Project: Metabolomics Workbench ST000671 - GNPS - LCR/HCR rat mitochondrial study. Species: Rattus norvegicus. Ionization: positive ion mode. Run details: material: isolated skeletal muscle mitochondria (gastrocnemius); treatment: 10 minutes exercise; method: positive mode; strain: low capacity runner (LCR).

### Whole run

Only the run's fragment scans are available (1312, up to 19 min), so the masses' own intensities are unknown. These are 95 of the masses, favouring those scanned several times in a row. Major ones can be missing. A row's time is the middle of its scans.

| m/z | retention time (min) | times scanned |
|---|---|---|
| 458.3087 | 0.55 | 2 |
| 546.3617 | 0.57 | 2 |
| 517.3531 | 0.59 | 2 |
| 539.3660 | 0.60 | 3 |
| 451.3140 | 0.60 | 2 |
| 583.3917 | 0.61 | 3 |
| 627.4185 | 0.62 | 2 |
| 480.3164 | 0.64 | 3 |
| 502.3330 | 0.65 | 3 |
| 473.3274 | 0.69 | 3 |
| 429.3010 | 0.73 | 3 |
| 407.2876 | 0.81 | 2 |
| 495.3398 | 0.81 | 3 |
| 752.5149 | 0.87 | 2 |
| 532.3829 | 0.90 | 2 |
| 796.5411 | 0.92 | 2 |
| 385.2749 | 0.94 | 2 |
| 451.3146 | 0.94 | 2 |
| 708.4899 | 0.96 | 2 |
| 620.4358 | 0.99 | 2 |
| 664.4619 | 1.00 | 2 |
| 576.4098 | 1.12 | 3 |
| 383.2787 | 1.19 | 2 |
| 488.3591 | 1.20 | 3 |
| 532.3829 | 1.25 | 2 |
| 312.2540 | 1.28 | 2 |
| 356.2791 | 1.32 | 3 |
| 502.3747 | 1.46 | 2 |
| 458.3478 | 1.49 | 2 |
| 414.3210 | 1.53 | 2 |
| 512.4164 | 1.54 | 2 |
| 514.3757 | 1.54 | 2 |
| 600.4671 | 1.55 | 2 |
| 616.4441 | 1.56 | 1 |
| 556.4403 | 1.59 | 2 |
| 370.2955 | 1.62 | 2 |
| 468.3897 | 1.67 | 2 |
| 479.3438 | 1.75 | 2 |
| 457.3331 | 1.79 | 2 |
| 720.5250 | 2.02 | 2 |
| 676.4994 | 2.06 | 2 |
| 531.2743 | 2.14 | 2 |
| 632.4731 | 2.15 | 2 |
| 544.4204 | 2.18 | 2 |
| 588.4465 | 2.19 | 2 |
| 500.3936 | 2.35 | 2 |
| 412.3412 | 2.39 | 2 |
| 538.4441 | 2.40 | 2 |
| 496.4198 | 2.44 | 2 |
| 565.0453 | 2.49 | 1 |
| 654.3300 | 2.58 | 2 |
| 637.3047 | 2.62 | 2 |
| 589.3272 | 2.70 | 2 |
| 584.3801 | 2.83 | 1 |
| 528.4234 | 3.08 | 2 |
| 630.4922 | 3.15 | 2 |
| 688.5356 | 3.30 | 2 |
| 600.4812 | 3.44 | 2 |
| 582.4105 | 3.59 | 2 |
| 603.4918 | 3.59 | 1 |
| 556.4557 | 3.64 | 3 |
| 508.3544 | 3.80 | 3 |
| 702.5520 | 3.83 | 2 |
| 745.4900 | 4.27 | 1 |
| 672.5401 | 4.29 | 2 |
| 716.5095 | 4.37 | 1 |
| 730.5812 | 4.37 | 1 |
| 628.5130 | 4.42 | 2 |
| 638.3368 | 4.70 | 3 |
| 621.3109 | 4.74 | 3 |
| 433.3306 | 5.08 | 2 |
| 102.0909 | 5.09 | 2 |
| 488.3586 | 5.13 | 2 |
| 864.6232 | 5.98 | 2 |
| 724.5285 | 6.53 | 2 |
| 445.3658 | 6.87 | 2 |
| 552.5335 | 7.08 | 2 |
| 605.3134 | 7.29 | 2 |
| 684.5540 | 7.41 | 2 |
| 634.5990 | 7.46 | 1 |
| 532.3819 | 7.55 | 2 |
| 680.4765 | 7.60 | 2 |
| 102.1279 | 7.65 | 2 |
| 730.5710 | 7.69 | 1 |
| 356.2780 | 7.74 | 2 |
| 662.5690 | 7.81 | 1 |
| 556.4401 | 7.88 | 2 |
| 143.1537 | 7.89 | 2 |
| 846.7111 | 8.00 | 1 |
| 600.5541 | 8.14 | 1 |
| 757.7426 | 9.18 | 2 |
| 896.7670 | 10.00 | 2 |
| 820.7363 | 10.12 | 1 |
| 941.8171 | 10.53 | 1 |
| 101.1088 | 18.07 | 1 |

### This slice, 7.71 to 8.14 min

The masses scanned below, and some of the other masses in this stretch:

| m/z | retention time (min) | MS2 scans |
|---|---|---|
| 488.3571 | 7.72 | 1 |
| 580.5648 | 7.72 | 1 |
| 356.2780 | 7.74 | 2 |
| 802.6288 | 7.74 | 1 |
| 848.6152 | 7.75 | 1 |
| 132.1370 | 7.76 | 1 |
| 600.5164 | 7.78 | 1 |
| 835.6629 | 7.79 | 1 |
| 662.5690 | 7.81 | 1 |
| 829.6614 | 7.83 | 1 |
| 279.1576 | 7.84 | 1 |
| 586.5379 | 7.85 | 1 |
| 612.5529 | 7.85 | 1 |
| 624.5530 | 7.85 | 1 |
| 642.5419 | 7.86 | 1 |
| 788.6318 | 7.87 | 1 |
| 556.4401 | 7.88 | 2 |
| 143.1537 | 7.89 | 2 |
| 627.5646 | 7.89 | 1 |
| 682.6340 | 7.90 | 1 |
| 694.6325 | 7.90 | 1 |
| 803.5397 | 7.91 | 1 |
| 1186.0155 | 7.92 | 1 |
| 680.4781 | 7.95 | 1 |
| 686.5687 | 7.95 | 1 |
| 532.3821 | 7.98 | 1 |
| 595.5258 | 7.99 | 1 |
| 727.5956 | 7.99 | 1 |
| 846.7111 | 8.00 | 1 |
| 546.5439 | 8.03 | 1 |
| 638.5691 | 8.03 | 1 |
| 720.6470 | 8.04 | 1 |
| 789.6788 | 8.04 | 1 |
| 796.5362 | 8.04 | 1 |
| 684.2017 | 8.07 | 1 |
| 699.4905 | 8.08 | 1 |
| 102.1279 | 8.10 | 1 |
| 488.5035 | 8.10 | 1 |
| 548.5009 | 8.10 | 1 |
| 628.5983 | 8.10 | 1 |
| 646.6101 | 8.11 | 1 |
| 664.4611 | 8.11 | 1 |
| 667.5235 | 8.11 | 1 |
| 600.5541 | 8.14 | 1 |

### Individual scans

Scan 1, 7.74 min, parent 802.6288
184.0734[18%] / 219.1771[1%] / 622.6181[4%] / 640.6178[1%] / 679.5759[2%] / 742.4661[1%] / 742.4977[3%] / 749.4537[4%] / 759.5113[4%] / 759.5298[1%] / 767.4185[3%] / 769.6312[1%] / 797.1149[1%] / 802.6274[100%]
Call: Fragments are those of a phosphatidylcholine. Mass fits PC 37:1, C45H88NO8P, as [M+H]+.
Annotated peaks:
  m/z 802.6274 precursor
  m/z 184.0734 C5H15NO4P+

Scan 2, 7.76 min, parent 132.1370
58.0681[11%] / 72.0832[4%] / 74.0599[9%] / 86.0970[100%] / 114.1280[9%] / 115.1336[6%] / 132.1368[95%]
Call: Small ions: 114.1280 C7H16N+, 86.0970 C5H12N+, 74.0599 C3H8NO+. Formula: undetermined. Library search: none.

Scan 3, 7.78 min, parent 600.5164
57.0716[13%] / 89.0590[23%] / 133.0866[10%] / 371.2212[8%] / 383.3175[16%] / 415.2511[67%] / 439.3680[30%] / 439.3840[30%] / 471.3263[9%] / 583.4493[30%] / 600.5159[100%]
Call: Best ion formula, uncertain: C35H70NO6+.

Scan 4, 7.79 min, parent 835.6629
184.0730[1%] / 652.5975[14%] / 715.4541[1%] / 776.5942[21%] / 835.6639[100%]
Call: Lipid SM 42:2;O2 (C47H93N2O6P, [M+Na]+); chains and positions are not fixed. (p = 0.95).
Annotated peaks:
  m/z 835.6639 precursor
  m/z 776.5942 C44H84NNaO6P+ (loss of C3H9N)

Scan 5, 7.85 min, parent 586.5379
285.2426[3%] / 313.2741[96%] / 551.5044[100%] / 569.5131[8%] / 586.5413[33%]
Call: The fragments point to diacylglycerol: DG 16:0_16:0, C35H68O5, [M+NH4]+.
Annotated peaks:
  m/z 586.5413 precursor
  m/z 569.5131 C35H69O5+ (loss of NH3)
  m/z 551.5044 C35H67O4+ (loss of H2O + NH3)
  m/z 313.2741 C19H37O3+

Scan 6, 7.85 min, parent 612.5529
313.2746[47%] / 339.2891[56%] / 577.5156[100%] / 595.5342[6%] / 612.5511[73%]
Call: Level 3: DG 16:0_18:1 | C37H70O5 | [M+NH4]+.
Annotated peaks:
  m/z 612.5511 precursor
  m/z 595.5342 C37H71O5+ (loss of NH3)
  m/z 577.5156 C37H69O4+ (loss of H2O + NH3)
  m/z 339.2891 C21H39O3+
  m/z 313.2746 C19H37O3+

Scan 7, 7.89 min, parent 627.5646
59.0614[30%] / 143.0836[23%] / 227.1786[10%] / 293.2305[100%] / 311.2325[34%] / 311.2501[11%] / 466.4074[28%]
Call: Small ions: 59.0614 C2H7N2+. Ranked ion formulas (unconfirmed): C37H75N2O5+, score 0.21. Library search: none.

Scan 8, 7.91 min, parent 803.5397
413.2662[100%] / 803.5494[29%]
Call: Best ion formula, uncertain: C48H76NaO8+. (p = 0.81)

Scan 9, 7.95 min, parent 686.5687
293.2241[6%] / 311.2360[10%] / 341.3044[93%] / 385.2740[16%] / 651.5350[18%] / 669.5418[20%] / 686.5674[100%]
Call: Fragments are those of a diacylglycerol. Mass fits DG 18:0_22:6, C43H72O5, as [M+NH4]+.
Annotated peaks:
  m/z 686.5674 precursor
  m/z 669.5418 C43H73O5+ (loss of NH3)
  m/z 651.5350 C43H71O4+ (loss of H2O + NH3)
  m/z 385.2740 C25H37O3+
  m/z 341.3044 C21H41O3+
  m/z 311.2360 C22H31O+

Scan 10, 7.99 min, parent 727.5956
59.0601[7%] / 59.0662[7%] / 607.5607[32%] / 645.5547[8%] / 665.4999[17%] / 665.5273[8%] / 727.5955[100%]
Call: Composition C45H79N2O5+; not identified further. This ion alone may not settle the call. (p = 0.92).
Annotated peaks:
  m/z 727.5955 precursor
  m/z 665.5273 C42H69N2O4+
  m/z 645.5547 C40H73N2O4+ (loss of C5H6O)
  m/z 607.5607 C41H71N2O+ (loss of C4H8O4)
  m/z 59.0601 C2H7N2+

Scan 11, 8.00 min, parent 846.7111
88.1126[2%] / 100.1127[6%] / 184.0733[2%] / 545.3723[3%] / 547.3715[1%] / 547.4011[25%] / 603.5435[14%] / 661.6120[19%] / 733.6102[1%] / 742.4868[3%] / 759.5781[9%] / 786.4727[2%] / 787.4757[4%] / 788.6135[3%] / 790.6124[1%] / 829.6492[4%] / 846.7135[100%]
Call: Small ions: 100.1127 C6H14N+, 88.1126 C5H14N+. Formula: undetermined. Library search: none.

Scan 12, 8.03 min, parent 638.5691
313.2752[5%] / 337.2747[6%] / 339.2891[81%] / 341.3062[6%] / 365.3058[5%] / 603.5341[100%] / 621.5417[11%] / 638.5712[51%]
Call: The fragments point to diacylglycerol: DG 18:1_18:1, C39H72O5, [M+NH4]+.
Annotated peaks:
  m/z 638.5712 precursor
  m/z 621.5417 C39H73O5+ (loss of NH3)
  m/z 603.5341 C39H71O4+ (loss of H2O + NH3)
  m/z 365.3058 C23H41O3+
  m/z 341.3062 C21H41O3+
  m/z 339.2891 C21H39O3+
  m/z 337.2747 C21H37O3+
  m/z 313.2752 C19H37O3+

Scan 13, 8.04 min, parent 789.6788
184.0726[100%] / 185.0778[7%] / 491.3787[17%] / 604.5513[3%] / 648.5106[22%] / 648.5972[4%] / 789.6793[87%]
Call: Level 3: SM 40:0;O2 | C45H93N2O6P | [M+H]+.
Annotated peaks:
  m/z 789.6793 precursor
  m/z 184.0726 C5H15NO4P+

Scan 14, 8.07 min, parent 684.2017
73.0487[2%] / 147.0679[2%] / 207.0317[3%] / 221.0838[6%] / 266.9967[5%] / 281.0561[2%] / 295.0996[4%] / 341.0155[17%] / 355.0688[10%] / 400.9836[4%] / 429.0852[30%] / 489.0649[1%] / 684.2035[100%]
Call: Likely siloxane background ion. (p = 0.95)

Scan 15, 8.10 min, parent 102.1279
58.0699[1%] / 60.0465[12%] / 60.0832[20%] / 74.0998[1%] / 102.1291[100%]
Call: Best ion formula, uncertain: C6H16N+.

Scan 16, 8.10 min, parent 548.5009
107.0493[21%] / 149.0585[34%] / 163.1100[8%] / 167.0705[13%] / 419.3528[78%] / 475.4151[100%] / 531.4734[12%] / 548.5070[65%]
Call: Likely Irganox 1076, CCCCCCCCCCCCCCCCCCOC(=O)CCc1cc(C(C)(C)C)c(O)c(C(C)(C)C)c1 or a close isomer (C35H62O3, [M+NH4]+). (p = 0.87). Class: Fatty Acyls.
Annotated peaks:
  m/z 548.5070 precursor
  m/z 475.4151 C31H55O3+ (loss of C4H11N)
  m/z 419.3528 C27H47O3+ (loss of C8H19N)
  m/z 167.0705 C9H11O3+
  m/z 107.0493 C7H7O+
Possible structures for C35H62O3 [M+NH4]+ (probability):
  45% Irganox 1076, CCCCCCCCCCCCCCCCCCOC(=O)CCc1cc(C(C)(C)C)c(O)c(C(C)(C)C)c1
  3% octadecyl 3-(2,3-ditert-butyl-4-hydroxyphenyl)propanoate, CCCCCCCCCCCCCCCCCCOC(=O)CCc1ccc(O)c(C(C)(C)C)c1C(C)(C)C
  52% none of these

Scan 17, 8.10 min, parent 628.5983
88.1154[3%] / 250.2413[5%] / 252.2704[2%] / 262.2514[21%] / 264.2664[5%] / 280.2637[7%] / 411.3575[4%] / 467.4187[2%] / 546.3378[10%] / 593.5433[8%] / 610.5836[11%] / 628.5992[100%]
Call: A weak lead: Cer 42:3;O2, C42H79NO3, [M+H-H2O]+.

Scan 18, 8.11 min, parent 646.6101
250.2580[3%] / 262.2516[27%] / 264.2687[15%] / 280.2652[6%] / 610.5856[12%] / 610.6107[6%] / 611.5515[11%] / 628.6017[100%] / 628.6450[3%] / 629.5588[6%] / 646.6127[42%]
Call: Comes out with scan 17, and the two masses fit one molecule, C42H79NO3, as [M+H-H2O]+ there and [M+H]+ here. The ion is then C42H80NO3+.
Annotated peaks:
  m/z 646.6127 precursor
  m/z 628.6017 C42H78NO2+ (loss of H2O)
  m/z 280.2652 C18H34NO+
  m/z 264.2687 C18H34N+
  m/z 262.2516 C18H32N+

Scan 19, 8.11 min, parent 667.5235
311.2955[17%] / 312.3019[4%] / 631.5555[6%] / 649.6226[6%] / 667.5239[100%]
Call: Best ion formula, uncertain: C41H72NaO5+.
Annotated peaks:
  m/z 667.5239 precursor
  m/z 311.2955 C20H39O2+

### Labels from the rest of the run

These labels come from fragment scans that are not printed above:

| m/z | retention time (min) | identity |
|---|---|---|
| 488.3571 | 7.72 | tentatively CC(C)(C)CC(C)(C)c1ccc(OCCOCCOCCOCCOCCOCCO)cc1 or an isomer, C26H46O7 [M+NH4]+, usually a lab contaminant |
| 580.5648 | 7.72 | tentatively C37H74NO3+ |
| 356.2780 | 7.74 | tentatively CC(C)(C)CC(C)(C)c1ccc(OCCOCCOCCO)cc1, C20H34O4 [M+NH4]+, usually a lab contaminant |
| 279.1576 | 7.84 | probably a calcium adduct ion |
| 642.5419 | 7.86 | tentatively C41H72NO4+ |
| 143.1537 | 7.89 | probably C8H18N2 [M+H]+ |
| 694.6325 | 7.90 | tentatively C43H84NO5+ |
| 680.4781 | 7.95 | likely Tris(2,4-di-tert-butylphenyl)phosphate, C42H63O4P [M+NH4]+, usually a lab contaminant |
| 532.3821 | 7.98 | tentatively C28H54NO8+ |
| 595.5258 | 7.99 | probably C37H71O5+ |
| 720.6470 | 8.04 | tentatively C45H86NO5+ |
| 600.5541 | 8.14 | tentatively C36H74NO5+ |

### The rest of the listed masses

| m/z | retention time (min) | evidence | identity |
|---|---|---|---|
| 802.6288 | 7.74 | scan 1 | PC 37:1, C45H88NO8P [M+H]+ |
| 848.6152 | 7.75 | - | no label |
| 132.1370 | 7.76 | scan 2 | no label |
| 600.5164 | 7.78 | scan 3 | tentatively C35H70NO6+ |
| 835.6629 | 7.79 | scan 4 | SM 42:2;O2, C47H93N2O6P [M+Na]+ |
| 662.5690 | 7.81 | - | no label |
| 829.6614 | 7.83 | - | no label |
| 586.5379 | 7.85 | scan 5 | DG 16:0_16:0, C35H68O5 [M+NH4]+ |
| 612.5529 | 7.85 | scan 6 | DG 16:0_18:1, C37H70O5 [M+NH4]+ |
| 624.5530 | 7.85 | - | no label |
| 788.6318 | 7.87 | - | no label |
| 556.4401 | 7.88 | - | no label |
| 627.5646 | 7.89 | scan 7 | no label |
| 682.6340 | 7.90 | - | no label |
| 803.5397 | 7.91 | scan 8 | tentatively C48H76NaO8+ |
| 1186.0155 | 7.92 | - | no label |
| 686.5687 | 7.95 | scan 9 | DG 18:0_22:6, C43H72O5 [M+NH4]+ |
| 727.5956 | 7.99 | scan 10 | probably C45H79N2O5+ |
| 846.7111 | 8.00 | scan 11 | no label |
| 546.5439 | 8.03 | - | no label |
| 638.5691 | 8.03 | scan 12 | DG 18:1_18:1, C39H72O5 [M+NH4]+ |
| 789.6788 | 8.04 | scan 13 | SM 40:0;O2, C45H93N2O6P [M+H]+ |
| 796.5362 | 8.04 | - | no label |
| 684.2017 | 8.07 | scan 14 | probably a siloxane background ion |
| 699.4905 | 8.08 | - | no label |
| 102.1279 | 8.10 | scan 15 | tentatively C6H16N+ |
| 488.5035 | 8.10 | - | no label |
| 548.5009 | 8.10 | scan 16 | likely Irganox 1076 or an isomer, C35H62O3 [M+NH4]+, usually a lab contaminant |
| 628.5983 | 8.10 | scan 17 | tentatively Cer 42:3;O2, C42H79NO3 [M+H-H2O]+ |
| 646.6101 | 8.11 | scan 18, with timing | probably [M+H]+ of the molecule that gives 628.5983 (tentatively Cer 42:3;O2) |
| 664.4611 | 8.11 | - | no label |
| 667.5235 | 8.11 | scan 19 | tentatively C41H72NaO5+ |

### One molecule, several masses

- At 8.10 min, 2 masses probably come from one molecule, tentatively Cer 42:3;O2 (C42H79NO3): 628.5983 [M+H-H2O]+ and 646.6101 [M+H]+.